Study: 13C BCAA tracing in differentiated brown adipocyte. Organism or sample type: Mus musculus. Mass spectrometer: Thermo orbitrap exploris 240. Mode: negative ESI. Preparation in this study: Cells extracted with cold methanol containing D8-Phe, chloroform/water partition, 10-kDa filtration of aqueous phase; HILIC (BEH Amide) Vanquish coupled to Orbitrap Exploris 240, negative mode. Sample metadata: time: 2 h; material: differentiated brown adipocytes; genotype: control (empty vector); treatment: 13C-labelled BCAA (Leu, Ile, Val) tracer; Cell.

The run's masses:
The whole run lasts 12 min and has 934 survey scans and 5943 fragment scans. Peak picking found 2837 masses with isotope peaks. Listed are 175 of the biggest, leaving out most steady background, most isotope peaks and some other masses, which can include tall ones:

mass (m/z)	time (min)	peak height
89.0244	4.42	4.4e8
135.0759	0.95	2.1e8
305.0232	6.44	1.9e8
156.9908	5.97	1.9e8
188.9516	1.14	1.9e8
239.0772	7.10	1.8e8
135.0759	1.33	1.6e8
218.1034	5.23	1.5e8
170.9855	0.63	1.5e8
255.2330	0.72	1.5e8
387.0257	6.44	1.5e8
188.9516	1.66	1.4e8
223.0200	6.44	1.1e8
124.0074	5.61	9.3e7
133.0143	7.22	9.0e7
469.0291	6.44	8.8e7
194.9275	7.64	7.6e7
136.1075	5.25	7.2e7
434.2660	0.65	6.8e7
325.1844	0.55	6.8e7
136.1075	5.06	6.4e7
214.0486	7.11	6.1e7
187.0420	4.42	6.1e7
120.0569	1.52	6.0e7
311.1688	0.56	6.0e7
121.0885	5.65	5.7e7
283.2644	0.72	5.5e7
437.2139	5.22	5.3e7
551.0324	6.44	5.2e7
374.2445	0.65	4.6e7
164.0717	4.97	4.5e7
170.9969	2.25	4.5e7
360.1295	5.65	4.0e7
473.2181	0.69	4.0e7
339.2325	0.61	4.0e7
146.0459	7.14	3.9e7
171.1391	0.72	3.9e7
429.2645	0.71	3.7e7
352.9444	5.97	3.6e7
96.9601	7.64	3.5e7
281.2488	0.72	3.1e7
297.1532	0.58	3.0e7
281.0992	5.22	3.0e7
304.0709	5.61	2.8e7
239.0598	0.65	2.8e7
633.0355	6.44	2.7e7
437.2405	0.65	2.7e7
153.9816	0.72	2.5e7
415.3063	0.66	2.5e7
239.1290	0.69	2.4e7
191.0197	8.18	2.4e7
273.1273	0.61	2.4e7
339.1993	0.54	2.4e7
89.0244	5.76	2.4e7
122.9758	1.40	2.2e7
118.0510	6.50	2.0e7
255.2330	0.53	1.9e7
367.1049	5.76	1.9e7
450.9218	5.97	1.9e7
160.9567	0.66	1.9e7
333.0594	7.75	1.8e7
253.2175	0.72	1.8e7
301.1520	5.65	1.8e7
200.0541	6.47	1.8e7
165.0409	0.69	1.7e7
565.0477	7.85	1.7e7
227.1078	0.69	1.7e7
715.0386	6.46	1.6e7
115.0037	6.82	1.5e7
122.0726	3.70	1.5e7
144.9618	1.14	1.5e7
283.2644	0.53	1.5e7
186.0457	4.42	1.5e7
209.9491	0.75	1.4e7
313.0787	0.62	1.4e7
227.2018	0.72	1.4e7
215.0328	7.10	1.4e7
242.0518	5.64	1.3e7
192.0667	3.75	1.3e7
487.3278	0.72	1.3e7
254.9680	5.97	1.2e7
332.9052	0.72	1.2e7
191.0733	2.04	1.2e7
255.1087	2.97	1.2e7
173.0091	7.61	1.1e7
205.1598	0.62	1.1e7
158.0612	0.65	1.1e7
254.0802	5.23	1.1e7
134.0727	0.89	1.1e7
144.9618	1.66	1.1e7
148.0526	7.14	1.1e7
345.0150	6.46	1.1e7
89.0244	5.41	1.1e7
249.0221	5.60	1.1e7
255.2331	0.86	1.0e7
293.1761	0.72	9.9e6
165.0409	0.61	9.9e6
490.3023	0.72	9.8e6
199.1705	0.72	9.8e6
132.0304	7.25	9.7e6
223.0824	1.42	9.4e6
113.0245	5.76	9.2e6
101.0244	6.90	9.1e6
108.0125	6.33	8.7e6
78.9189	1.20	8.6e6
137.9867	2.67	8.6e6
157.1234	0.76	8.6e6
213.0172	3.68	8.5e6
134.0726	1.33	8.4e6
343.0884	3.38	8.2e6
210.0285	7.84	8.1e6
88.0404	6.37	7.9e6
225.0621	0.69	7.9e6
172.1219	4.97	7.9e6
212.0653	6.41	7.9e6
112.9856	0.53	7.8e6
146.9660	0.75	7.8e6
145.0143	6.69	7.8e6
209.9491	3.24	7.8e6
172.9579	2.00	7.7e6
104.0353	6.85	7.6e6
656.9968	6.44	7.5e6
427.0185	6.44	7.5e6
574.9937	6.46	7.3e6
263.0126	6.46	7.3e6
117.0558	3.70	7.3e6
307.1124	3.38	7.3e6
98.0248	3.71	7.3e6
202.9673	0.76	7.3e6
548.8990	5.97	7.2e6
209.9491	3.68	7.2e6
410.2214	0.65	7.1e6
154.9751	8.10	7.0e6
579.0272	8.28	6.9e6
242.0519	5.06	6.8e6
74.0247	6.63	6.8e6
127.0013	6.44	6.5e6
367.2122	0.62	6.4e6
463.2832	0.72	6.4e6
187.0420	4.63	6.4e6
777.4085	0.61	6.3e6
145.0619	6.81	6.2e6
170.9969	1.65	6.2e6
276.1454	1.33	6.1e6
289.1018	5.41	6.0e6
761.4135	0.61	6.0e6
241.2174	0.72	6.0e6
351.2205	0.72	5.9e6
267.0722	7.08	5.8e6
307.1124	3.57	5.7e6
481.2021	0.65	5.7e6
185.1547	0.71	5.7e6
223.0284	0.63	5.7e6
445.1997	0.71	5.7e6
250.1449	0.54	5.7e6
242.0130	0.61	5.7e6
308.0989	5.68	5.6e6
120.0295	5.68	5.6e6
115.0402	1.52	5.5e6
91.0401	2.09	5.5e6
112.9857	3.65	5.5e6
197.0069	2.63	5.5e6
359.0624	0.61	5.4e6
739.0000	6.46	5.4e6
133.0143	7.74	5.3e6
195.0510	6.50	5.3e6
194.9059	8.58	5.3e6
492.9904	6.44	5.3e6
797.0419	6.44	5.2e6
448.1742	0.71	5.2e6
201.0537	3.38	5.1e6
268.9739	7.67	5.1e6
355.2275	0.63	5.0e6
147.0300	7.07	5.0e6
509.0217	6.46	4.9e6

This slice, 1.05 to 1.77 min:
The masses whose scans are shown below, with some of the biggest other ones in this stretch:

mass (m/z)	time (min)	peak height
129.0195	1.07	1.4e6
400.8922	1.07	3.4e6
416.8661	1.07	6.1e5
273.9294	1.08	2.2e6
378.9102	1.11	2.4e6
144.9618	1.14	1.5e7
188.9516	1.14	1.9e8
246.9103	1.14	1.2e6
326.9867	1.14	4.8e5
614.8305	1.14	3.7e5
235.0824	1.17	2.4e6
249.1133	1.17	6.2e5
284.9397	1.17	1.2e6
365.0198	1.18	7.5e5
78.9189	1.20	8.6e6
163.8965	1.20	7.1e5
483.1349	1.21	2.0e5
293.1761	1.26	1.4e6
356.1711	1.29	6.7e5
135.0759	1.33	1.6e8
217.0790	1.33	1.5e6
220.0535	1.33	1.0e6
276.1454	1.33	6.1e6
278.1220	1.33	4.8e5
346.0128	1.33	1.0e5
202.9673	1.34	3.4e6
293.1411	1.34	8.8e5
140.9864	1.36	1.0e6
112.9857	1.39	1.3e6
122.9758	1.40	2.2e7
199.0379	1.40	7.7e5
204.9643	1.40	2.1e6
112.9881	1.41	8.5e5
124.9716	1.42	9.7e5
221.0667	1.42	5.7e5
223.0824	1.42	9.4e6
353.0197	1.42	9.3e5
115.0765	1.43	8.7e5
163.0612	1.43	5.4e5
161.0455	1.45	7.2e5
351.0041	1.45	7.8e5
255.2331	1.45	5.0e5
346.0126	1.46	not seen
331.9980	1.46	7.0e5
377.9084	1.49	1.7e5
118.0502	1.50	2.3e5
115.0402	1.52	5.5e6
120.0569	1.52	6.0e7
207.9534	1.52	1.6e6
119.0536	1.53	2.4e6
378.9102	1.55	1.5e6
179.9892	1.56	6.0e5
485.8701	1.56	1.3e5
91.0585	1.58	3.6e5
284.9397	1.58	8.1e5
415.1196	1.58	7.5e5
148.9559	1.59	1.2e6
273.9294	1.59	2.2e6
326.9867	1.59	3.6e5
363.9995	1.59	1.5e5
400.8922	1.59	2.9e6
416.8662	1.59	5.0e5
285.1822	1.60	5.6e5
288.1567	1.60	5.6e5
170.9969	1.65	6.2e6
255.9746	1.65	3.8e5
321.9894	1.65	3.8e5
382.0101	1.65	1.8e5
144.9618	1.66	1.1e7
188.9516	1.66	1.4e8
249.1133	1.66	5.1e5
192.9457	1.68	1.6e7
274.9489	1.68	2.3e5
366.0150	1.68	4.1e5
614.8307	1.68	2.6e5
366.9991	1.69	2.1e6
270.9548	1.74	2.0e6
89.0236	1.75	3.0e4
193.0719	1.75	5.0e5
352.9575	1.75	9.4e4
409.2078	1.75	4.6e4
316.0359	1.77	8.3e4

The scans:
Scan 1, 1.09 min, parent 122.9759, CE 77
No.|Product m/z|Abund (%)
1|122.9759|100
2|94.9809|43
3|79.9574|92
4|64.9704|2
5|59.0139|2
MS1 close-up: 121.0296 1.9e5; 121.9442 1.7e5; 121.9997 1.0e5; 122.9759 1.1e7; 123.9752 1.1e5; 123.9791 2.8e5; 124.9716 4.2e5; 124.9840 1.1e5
C2H3O4S-; most likely C2H4O4S as [M-H]-. No structure assigned. (p = 1.00). Class: Organic sulfonic acids and derivatives.
Chance of each structure for C2H4O4S [M-H]-: Sulfoacetaldehyde, O=CCS(=O)(=O)O: 0.48; oxirane-2-sulfonic acid, O=S(=O)(O)C1CO1: 0.04; something else: 0.48
Peak formulas, by exact mass: 94.9809: CH3O3S- (CO lost); 122.9759: C2H3O4S- (precursor)

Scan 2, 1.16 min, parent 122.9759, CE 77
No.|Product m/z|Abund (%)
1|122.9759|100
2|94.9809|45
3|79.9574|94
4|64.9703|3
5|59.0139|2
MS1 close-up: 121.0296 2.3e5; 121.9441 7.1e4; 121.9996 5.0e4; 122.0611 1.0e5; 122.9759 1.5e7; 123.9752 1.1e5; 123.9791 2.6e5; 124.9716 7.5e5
C2H3O4S-; most likely C2H4O4S as [M-H]-. No structure assigned. (p = 1.00). Class: Organic sulfonic acids and derivatives.
Chance of each structure for C2H4O4S [M-H]-: Sulfoacetaldehyde, O=CCS(=O)(=O)O: 0.48; oxirane-2-sulfonic acid, O=S(=O)(O)C1CO1: 0.04; something else: 0.48
Peak formulas, by exact mass: 94.9809: CH3O3S- (CO lost); 122.9759: C2H3O4S- (precursor)

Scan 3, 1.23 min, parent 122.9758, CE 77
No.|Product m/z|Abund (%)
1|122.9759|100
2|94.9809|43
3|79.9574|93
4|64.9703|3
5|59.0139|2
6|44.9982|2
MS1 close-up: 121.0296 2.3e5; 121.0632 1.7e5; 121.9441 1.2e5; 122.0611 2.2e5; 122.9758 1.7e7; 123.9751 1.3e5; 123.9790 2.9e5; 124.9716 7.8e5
C2H3O4S-; most likely C2H4O4S as [M-H]-. No structure assigned. (p = 1.00). Class: Organic sulfonic acids and derivatives.
Chance of each structure for C2H4O4S [M-H]-: Sulfoacetaldehyde, O=CCS(=O)(=O)O: 0.48; oxirane-2-sulfonic acid, O=S(=O)(O)C1CO1: 0.04; something else: 0.48
Peak formulas, by exact mass: 94.9809: CH3O3S- (CO lost); 122.9759: C2H3O4S- (precursor)

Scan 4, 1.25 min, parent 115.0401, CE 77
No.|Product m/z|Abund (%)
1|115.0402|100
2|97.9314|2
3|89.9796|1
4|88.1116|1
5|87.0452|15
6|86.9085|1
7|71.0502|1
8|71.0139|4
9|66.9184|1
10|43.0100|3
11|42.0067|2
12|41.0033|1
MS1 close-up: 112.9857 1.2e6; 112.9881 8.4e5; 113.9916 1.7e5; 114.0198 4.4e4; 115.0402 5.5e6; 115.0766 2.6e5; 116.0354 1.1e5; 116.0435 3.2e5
C5H7O3-; most likely C5H8O3 as [M-H]-. No structure assigned. (p = 0.99).
Chance of each structure for C5H8O3 [M-H]-: 2-Oxopentanoic acid, CCCC(=O)C(=O)O: 0.50; alpha-Ketoisovaleric acid, CC(C)C(=O)C(=O)O: 0.08; something else: 0.42
Peak formulas, by exact mass: 41.0033: C2HO- (C3H6O2 lost); 71.0139: C3H3O2- (C2H4O lost); 71.0502: C4H7O- (CO2 lost); 87.0452: C4H7O2- (CO lost); 115.0402: C5H7O3- (precursor)

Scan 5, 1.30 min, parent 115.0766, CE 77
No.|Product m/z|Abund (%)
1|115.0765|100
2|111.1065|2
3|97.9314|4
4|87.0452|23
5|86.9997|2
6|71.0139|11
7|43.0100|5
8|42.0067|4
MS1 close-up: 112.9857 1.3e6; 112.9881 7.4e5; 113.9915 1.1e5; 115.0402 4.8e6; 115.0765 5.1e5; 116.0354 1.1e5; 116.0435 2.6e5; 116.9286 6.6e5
C6H11O2-; most likely C6H12O2 as [M-H]-. No structure assigned. (p = 1.00). Class: Fatty Acyls.
Chance of each structure for C6H12O2 [M-H]-: 2,2-dimethylbutyric acid, CCC(C)(C)C(=O)O: 0.44; hexanoate, CCCCCC(=O)O: 0.19; 2-ethylbutyric acid, CCC(CC)C(=O)O: 0.10; 2-Methylvaleric Acid, CCCC(C)C(=O)O: 0.04; 4-Methylvaleric acid, CC(C)CCC(=O)O: 0.03; something else: 0.20
Peak formulas, by exact mass: 71.0139: C3H3O2- (C3H8 lost); 87.0452: C4H7O2- (C2H4 lost); 115.0765: C6H11O2- (precursor)

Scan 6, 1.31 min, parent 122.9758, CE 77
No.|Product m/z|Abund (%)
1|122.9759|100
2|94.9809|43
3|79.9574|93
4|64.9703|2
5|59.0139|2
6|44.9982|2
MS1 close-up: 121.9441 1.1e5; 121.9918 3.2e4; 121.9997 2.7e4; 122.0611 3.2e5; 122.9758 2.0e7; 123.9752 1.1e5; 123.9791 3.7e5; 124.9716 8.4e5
C2H3O4S-; most likely C2H4O4S as [M-H]-. No structure assigned. (p = 1.00). Class: Organic sulfonic acids and derivatives.
Chance of each structure for C2H4O4S [M-H]-: Sulfoacetaldehyde, O=CCS(=O)(=O)O: 0.48; oxirane-2-sulfonic acid, O=S(=O)(O)C1CO1: 0.04; something else: 0.48
Peak formulas, by exact mass: 94.9809: CH3O3S- (CO lost); 122.9759: C2H3O4S- (precursor)

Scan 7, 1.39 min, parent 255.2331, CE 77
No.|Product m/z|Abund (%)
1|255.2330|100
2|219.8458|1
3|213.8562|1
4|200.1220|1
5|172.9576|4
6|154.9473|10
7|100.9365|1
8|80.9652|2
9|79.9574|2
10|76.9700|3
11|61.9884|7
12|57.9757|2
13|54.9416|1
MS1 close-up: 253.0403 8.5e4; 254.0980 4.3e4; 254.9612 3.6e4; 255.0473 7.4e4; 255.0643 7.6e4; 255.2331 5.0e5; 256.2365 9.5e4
Composition C16H31O2-; not identified further.

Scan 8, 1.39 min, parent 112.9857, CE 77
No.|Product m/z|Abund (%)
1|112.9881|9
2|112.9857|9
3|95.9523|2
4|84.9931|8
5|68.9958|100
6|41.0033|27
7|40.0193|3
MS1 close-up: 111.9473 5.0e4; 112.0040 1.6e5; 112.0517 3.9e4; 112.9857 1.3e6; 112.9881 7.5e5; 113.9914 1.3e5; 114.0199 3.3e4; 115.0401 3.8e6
[M-H]- of C2HF3O2, probably Trifluoroacetic acid, O=C(O)C(F)(F)F. (p = 0.81). Class: Carboxylic acids and derivatives.
Chance of each structure for C2HF3O2 [M-H]-: Trifluoroacetic acid, O=C(O)C(F)(F)F: 0.81; something else: 0.19
Peak formulas, by exact mass: 68.9958: CF3- (CO2 lost); 112.9857: C2F3O2- (precursor)

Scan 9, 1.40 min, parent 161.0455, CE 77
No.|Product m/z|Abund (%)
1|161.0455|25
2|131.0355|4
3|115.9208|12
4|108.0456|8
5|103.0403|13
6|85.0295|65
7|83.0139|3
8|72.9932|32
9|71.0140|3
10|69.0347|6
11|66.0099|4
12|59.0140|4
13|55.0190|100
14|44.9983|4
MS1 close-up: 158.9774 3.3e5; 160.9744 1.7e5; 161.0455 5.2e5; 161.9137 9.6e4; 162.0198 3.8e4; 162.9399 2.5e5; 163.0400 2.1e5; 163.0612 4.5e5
Composition C6H9O5-; not identified further. (p = 1.00).
Peak formulas, by exact mass: 44.9983: CHO2-; 55.0190: C3H3O-; 69.0347: C4H5O- (C2H4O4 lost); 72.9932: C2HO3- (C4H8O2 lost); 85.0295: C4H5O2- (C2H4O3 lost); 103.0403: C4H7O3- (C2H2O2 lost); 161.0455: C6H9O5- (precursor)

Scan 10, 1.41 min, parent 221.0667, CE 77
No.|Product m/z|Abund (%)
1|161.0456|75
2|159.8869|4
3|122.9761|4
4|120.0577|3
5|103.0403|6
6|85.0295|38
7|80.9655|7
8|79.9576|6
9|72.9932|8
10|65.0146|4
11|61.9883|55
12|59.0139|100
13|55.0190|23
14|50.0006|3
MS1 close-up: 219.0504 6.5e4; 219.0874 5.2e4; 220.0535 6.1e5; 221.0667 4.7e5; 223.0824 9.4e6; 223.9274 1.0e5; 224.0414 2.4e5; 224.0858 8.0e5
Composition C8H13O7-; not identified further. (p = 0.99).
Peak formulas, by exact mass: 55.0190: C3H3O-; 59.0139: C2H3O2-; 72.9932: C2HO3-; 85.0295: C4H5O2-; 103.0403: C4H7O3-; 161.0456: C6H9O5- (C2H4O2 lost)

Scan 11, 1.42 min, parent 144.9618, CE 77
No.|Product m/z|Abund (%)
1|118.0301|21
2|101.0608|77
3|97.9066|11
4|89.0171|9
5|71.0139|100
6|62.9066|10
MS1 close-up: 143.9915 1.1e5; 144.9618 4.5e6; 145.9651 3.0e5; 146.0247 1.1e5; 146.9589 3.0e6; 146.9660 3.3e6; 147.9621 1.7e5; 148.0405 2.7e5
No formula scored well. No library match.

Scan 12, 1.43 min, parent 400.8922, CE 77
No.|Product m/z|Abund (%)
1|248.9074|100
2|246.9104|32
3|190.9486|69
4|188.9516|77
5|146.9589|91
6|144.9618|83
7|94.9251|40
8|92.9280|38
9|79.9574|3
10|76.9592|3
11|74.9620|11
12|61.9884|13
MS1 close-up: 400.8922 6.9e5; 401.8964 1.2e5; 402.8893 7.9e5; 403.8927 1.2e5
Reads as inorganic or metal-containing ion. (p = 0.80)

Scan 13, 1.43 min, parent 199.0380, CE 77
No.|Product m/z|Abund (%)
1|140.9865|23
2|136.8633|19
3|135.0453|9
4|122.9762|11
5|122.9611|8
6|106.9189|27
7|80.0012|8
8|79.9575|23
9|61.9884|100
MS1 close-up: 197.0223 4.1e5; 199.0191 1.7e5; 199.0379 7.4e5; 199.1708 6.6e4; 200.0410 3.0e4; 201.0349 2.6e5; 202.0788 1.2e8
Reads as inorganic or metal-containing ion. (p = 0.80)

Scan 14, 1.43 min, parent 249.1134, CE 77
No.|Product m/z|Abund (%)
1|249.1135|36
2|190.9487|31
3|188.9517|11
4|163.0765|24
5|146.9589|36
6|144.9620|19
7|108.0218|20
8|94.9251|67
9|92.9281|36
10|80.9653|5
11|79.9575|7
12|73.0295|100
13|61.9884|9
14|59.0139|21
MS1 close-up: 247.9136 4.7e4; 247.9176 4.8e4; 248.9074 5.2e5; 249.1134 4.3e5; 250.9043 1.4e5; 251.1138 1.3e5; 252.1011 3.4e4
C14H17O4-; most likely C14H18O4 as [M-H]-. No structure assigned. The spectrum may be mixed.

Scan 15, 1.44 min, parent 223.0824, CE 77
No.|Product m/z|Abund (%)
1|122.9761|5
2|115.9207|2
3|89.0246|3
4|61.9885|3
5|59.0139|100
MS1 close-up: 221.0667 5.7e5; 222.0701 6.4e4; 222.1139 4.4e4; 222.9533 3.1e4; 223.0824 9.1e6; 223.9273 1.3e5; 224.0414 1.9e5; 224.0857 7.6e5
Composition C8H15O7-; not identified further. (p = 0.97).
Peak formulas, by exact mass: 59.0139: C2H3O2-

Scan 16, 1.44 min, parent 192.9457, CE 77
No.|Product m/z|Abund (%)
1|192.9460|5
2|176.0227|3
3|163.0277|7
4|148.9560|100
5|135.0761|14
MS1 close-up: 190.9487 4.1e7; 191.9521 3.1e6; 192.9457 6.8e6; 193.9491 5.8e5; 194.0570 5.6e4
Reads as inorganic or metal-containing ion. (p = 0.80)

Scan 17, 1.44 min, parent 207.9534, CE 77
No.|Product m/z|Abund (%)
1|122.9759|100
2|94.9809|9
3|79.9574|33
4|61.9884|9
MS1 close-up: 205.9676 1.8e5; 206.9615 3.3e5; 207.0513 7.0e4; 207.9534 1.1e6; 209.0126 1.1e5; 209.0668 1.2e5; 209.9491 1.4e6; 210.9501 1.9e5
Reads as inorganic or metal-containing ion. (p = 0.80)

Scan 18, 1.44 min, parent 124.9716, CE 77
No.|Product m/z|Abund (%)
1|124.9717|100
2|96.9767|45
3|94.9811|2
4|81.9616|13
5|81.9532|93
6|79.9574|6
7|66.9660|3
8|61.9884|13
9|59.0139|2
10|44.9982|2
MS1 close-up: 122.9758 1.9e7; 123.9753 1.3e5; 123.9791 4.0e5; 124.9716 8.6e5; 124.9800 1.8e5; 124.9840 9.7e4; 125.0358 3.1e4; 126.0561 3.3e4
Reads as inorganic or metal-containing ion. (p = 0.80)

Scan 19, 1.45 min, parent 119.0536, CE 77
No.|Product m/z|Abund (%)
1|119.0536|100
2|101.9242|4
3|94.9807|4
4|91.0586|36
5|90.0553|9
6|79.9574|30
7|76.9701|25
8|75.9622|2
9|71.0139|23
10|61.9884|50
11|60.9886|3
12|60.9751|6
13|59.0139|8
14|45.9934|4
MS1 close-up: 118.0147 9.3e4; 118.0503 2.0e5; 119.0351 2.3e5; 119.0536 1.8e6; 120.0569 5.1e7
Mass differences fit CO to 91.0586. No formula scored well. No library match.

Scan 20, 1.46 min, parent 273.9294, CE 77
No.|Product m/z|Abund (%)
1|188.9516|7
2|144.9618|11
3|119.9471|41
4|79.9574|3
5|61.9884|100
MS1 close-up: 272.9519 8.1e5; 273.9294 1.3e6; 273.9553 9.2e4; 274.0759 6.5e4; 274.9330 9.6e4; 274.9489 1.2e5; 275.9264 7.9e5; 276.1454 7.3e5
Reads as inorganic or metal-containing ion. (p = 0.80)

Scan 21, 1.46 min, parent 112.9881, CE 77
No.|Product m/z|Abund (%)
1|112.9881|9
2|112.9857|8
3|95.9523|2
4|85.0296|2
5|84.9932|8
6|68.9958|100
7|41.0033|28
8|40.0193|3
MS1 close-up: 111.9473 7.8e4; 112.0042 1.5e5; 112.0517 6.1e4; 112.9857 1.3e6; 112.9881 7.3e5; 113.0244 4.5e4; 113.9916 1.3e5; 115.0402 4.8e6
C4HO4-; most likely C4H2O4 as [M-H]-. No structure assigned.

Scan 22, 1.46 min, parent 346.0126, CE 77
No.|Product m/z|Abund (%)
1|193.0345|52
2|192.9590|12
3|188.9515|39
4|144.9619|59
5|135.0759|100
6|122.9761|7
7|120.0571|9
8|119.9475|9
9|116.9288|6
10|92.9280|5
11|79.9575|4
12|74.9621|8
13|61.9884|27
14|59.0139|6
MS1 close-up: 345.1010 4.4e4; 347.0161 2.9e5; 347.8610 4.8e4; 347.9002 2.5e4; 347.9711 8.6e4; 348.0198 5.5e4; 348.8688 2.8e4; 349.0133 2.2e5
Fragments with one fitting formula: 120.0571 C6H6N3-, 59.0139 C2H3O2-. No formula scored well. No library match.

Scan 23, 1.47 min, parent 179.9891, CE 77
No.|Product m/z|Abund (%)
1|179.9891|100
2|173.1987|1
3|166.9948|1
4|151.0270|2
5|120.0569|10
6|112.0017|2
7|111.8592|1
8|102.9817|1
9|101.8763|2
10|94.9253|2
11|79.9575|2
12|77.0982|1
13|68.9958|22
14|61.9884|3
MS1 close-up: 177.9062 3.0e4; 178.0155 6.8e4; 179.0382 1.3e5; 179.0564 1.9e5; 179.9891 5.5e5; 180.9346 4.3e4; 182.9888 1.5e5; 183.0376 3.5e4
Ion formula probably C3F6NO-. This scan alone may not settle the call. (p = 0.69).
Peak formulas, by exact mass: 68.9958: CF3-; 179.9891: C3F6NO- (precursor)

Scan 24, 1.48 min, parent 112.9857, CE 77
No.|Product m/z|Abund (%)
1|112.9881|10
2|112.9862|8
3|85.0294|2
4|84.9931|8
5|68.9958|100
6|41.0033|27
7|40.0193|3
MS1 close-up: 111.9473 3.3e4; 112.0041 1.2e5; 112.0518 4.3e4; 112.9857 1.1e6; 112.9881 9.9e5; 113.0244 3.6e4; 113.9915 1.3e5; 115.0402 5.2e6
Mass differences fit CO2 to 68.9958. Fragments with one fitting formula: 41.0033 C2HO-. No formula scored well. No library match.

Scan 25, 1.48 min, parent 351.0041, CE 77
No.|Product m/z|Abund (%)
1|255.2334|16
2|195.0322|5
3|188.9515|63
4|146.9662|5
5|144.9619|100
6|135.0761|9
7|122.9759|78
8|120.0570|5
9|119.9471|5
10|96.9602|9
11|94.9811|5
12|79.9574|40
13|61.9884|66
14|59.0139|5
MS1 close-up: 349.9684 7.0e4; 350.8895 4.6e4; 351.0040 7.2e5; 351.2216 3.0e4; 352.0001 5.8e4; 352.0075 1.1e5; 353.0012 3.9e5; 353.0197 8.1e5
Reads as inorganic or metal-containing ion. (p = 0.80)

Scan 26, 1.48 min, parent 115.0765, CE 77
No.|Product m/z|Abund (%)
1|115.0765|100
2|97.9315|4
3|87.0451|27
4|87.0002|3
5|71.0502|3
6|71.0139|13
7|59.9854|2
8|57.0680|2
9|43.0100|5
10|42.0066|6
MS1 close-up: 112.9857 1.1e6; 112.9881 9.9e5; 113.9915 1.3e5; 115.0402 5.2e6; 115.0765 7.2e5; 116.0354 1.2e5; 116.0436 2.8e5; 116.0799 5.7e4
C6H11O2-; most likely C6H12O2 as [M-H]-. No structure assigned. (p = 1.00). Class: Fatty Acyls.
Chance of each structure for C6H12O2 [M-H]-: 2,2-dimethylbutyric acid, CCC(C)(C)C(=O)O: 0.44; hexanoate, CCCCCC(=O)O: 0.19; 2-ethylbutyric acid, CCC(CC)C(=O)O: 0.10; 2-Methylvaleric Acid, CCCC(C)C(=O)O: 0.04; 4-Methylvaleric acid, CC(C)CCC(=O)O: 0.03; something else: 0.20
Peak formulas, by exact mass: 71.0139: C3H3O2- (C3H8 lost); 71.0502: C4H7O- (C2H4O lost); 87.0451: C4H7O2- (C2H4 lost); 115.0765: C6H11O2- (precursor)

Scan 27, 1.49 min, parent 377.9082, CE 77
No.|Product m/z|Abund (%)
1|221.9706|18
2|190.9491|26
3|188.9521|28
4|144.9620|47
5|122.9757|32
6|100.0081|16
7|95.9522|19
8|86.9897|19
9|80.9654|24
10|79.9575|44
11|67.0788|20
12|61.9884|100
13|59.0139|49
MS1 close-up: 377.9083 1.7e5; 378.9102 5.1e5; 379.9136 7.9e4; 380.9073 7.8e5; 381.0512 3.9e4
Reads as inorganic or metal-containing ion. (p = 0.80)

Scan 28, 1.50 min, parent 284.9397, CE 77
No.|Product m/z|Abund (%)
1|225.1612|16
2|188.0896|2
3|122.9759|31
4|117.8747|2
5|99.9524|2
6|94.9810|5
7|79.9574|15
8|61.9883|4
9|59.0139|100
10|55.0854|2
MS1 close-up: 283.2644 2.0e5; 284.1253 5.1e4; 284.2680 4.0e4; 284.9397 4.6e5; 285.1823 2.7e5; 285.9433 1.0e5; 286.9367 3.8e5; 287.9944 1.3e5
Reads as inorganic or metal-containing ion. This scan alone may not settle the call. (p = 0.78)

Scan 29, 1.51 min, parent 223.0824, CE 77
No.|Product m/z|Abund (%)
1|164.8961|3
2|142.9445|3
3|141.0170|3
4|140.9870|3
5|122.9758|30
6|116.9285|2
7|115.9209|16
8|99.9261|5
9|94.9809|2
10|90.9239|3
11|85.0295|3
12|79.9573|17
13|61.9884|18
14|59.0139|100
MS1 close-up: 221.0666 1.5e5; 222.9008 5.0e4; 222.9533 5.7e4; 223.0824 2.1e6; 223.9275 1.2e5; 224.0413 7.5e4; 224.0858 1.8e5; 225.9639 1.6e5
Composition C8H15O7-; not identified further. This scan alone may not settle the call. (p = 0.95).
Peak formulas, by exact mass: 59.0139: C2H3O2-

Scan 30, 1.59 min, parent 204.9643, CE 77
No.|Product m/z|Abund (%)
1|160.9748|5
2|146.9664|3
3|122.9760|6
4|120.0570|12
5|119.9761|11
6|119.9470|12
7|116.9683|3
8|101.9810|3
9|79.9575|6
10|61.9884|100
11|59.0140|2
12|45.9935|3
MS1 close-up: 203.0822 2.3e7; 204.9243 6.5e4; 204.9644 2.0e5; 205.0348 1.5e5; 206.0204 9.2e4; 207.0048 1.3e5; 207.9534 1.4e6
Reads as inorganic or metal-containing ion. (p = 0.80) The spectrum may be mixed.

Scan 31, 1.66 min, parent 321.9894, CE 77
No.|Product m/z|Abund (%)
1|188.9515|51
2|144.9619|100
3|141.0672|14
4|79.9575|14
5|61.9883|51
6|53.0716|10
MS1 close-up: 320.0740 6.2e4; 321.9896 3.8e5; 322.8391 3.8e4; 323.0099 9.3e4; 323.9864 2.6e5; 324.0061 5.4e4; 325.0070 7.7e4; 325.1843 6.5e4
Reads as inorganic or metal-containing ion. (p = 0.80)

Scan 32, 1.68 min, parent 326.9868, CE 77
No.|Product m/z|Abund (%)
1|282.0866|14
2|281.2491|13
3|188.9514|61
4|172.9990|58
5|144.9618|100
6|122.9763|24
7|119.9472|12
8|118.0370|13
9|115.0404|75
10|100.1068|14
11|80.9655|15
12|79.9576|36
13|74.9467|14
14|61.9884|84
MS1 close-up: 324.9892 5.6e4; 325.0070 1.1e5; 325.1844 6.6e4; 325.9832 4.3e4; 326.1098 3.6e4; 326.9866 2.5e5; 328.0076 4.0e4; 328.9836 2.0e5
Reads as inorganic or metal-containing ion. This scan alone may not settle the call. (p = 0.78)

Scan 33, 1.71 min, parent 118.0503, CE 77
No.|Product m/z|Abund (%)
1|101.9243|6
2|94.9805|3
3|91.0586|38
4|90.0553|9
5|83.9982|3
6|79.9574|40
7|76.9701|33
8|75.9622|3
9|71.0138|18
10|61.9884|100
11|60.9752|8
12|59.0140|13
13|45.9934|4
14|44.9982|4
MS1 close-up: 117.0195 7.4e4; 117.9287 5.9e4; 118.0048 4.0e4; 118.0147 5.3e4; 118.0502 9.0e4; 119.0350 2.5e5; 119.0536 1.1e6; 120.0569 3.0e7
Mass differences fit C4H8 to 61.9884. Fragments with one fitting formula: 71.0138 C3H3O2-, 59.0140 C2H3O2-. No formula scored well. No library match. The spectrum may be mixed.

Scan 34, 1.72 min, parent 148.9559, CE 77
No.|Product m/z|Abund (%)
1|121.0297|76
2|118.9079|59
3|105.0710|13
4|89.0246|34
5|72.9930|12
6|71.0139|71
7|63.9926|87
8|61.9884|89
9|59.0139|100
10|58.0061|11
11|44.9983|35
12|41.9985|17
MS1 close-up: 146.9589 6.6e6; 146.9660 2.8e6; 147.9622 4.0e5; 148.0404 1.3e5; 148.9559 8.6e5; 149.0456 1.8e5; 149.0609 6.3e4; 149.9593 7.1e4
Fragments with one fitting formula: 72.9930 C2HO3-. No formula scored well. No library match.

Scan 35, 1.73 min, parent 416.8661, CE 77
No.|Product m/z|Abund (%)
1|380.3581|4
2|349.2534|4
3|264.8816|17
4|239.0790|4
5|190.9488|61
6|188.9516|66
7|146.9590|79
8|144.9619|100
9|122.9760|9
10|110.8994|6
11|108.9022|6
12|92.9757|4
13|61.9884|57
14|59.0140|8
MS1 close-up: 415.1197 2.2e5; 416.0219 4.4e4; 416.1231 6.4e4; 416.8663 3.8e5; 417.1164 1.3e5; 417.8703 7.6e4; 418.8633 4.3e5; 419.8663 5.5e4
Reads as inorganic or metal-containing ion. (p = 0.80)

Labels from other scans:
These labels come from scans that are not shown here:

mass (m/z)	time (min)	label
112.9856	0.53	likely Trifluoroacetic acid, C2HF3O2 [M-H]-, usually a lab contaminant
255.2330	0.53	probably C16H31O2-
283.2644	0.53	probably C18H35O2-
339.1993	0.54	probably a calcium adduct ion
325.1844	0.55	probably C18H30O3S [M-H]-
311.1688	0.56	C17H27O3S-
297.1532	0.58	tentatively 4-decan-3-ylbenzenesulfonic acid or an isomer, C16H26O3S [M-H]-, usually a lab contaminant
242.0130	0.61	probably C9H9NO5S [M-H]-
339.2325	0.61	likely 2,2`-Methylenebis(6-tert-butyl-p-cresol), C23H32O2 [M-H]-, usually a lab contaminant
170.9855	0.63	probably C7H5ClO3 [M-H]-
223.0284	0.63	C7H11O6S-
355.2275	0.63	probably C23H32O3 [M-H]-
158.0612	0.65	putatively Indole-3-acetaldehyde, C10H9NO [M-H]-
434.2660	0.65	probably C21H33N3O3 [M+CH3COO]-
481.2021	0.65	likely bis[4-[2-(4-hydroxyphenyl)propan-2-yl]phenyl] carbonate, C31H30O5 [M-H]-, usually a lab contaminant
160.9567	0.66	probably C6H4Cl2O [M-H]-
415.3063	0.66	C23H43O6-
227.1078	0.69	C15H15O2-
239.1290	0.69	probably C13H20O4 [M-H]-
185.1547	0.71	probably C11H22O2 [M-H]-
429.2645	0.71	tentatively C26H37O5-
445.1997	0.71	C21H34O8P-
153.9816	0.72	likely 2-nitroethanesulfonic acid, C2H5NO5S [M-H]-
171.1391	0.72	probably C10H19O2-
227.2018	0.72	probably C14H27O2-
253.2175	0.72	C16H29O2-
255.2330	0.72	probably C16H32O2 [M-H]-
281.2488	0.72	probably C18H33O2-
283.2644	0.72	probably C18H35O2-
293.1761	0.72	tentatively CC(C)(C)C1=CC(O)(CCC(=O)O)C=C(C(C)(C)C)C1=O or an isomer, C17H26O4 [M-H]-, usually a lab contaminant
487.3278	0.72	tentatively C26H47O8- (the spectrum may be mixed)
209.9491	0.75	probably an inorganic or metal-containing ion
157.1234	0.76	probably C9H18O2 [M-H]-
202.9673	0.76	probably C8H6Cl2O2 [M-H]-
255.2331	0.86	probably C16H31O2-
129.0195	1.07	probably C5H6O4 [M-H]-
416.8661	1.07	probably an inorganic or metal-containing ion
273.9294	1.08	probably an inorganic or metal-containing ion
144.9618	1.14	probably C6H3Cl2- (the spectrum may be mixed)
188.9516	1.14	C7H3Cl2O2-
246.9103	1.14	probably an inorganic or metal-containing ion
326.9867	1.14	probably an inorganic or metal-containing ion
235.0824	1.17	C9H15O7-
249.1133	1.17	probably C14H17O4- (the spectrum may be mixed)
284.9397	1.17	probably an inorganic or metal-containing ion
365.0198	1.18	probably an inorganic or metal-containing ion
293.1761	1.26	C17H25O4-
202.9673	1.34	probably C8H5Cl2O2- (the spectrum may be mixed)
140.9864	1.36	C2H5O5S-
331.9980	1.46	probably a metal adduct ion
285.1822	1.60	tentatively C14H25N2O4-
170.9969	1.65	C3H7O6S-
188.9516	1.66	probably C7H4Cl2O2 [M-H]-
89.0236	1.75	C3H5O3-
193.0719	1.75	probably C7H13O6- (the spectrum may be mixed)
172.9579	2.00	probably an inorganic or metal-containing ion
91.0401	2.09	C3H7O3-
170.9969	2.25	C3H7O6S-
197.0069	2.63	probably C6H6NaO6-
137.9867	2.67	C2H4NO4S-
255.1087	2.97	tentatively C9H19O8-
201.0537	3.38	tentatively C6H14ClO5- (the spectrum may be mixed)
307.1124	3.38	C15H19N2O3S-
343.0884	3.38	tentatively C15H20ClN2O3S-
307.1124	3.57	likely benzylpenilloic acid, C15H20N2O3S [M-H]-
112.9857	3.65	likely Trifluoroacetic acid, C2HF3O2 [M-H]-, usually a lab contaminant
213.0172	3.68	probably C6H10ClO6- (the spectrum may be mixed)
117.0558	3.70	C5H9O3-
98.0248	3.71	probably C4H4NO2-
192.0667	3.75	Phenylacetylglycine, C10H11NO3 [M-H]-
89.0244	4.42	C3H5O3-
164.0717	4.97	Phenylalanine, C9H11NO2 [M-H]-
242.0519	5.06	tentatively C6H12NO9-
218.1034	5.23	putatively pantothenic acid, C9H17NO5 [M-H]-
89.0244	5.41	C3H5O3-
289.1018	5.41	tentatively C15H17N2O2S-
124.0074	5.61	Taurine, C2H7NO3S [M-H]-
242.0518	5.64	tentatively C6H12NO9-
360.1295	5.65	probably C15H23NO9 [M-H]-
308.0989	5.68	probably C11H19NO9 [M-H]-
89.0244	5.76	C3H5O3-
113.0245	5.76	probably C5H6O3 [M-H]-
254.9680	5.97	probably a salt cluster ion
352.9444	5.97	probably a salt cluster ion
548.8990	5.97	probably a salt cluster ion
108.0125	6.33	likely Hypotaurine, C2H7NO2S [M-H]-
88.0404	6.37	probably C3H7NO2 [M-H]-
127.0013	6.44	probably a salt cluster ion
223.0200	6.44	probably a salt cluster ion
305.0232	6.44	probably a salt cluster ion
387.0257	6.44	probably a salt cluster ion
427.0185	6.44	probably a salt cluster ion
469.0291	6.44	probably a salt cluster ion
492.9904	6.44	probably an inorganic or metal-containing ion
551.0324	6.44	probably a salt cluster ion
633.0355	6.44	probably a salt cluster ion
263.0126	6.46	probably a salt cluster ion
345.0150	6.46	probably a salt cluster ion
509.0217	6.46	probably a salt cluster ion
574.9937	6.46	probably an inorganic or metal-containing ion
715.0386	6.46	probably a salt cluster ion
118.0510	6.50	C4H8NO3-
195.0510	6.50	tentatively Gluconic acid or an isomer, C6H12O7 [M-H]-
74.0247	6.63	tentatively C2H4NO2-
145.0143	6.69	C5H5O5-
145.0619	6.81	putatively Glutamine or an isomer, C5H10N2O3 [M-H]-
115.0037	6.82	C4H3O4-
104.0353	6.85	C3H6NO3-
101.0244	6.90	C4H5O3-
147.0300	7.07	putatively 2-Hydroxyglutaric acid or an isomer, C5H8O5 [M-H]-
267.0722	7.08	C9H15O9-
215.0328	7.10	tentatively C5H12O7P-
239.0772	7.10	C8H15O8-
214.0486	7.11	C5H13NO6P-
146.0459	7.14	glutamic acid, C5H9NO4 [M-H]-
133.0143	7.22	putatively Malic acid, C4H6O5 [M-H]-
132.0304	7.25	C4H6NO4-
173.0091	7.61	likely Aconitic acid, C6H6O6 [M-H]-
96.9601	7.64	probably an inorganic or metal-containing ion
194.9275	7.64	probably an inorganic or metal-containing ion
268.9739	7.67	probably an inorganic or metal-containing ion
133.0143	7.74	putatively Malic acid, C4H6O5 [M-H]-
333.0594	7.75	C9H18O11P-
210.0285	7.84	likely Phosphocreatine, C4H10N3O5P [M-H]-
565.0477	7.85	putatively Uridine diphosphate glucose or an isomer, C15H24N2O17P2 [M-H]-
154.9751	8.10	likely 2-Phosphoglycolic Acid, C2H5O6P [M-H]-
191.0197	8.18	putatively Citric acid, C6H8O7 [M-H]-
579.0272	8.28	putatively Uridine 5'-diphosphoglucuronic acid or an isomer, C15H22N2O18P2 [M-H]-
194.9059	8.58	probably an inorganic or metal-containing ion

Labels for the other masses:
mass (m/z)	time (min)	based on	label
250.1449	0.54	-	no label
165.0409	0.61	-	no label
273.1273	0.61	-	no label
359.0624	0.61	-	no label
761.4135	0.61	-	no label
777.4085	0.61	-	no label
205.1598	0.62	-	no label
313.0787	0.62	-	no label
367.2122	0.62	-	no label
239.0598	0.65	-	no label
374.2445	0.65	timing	probably [M-H]- of the molecule that gives 434.2660 (C21H33N3O3)
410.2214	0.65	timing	probably [M+Cl]- of the molecule that gives 434.2660 (C21H33N3O3)
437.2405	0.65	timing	probably [M+NO3]- of the molecule that gives 434.2660 (C21H33N3O3)
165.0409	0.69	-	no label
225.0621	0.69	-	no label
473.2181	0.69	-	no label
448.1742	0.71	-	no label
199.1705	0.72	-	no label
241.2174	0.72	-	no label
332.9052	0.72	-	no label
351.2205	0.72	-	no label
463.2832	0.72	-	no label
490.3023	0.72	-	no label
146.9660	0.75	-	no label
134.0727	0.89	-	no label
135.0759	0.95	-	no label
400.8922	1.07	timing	probably [2M+Na-2H]- of the molecule that gives 188.9516 (C7H4Cl2O2)
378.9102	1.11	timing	probably [2M-H]- of the molecule that gives 188.9516 (C7H4Cl2O2)
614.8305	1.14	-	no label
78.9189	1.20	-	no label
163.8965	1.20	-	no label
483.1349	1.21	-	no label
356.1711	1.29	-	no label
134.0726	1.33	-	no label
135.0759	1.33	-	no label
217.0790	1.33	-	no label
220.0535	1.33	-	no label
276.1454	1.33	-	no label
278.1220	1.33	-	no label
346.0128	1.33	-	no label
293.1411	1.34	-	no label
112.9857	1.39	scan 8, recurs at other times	likely Trifluoroacetic acid, C2HF3O2 [M-H]-, usually a lab contaminant (perhaps background, or a peak's tail)
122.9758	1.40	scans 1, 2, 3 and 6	probably C2H4O4S [M-H]-
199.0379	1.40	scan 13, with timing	probably [M+Cl]- of the molecule that gives 223.0824 (C6H12O5)
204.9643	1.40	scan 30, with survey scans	probably an isotope peak of 202.9673
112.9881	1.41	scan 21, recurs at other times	probably C4H2O4 [M-H]- (perhaps background, or a peak's tail)
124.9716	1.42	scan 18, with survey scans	probably an isotope peak of 122.9758
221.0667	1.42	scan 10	C8H13O7-
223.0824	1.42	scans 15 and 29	C8H15O7-, which with 163.0612 and 199.0379 fits [M+CH3COO]- of C6H12O5
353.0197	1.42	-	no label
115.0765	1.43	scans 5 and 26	probably C6H12O2 [M-H]-
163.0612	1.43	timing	probably [M-H]- of the molecule that gives 223.0824 (C6H12O5)
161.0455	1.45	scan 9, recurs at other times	C6H9O5- (perhaps background, or a peak's tail)
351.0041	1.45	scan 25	probably an inorganic or metal-containing ion
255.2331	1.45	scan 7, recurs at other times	probably C16H31O2- (perhaps background, or a peak's tail)
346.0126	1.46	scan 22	no label
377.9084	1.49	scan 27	probably an inorganic or metal-containing ion
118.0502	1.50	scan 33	no label
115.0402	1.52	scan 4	probably C5H8O3 [M-H]-
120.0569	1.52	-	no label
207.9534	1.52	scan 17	probably an inorganic or metal-containing ion
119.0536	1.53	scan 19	no label
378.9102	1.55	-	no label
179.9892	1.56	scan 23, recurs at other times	tentatively C3F6NO- (perhaps background, or a peak's tail)
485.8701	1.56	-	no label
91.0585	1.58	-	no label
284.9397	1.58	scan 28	probably an inorganic or metal-containing ion
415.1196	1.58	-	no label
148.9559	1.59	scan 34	no label
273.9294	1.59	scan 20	probably an inorganic or metal-containing ion
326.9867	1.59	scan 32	probably an inorganic or metal-containing ion
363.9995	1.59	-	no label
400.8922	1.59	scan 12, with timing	probably [2M+Na-2H]- of the molecule that gives 188.9516 (C7H4Cl2O2)
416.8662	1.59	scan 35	probably an inorganic or metal-containing ion
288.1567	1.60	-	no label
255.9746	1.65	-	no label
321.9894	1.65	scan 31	probably an inorganic or metal-containing ion
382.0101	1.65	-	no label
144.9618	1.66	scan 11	no label
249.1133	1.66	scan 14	probably C14H18O4 [M-H]- (the spectrum may be mixed)
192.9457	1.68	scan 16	probably an inorganic or metal-containing ion
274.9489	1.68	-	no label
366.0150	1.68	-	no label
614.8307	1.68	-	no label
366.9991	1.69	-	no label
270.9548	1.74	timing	probably [M-H+CH3COONa]- of the molecule that gives 188.9516 (C7H4Cl2O2)
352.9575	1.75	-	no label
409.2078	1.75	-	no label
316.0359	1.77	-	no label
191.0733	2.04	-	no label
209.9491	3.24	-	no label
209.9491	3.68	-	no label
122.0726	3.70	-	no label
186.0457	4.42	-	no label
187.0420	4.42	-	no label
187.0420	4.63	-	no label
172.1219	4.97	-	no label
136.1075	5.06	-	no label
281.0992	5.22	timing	probably [M+NO3]- of the molecule that gives 218.1034 (putatively pantothenic acid)
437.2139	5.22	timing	probably [2M-H]- of the molecule that gives 218.1034 (putatively pantothenic acid)
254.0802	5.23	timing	probably [M+Cl]- of the molecule that gives 218.1034 (putatively pantothenic acid)
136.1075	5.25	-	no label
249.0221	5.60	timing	probably [2M-H]- of the molecule that gives 124.0074 (Taurine)
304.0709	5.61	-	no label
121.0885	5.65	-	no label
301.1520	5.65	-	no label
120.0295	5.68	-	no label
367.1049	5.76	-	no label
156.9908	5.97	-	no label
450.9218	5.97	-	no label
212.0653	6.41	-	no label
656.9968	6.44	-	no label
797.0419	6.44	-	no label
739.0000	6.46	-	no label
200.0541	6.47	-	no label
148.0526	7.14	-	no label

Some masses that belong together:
- At 0.65 min, 4 masses probably come from one molecule, C21H33N3O3: 434.2660 [M+CH3COO]-, 374.2445 [M-H]-, 410.2214 [M+Cl]- and 437.2405 [M+NO3]-.
- At 1.14 min, 3 masses probably come from one molecule, C7H4Cl2O2: 188.9516 [M-H]-, 378.9102 [2M-H]- and 400.8922 [2M+Na-2H]-.
- At 1.42 min, 3 masses probably come from one molecule, C6H12O5: 223.0824 [M+CH3COO]-, 163.0612 [M-H]- and 199.0379 [M+Cl]-.
- At 1.66 min, 3 masses probably come from one molecule, C7H4Cl2O2: 188.9516 [M-H]-, 270.9548 [M-H+CH3COONa]- and 400.8922 [2M+Na-2H]-.
- At 5.23 min, 4 masses probably come from one molecule, putatively pantothenic acid (C9H17NO5): 218.1034 [M-H]-, 254.0802 [M+Cl]-, 281.0992 [M+NO3]- and 437.2139 [2M-H]-.
- At 5.61 min, 2 masses probably come from one molecule, Taurine (C2H7NO3S): 124.0074 [M-H]- and 249.0221 [2M-H]-.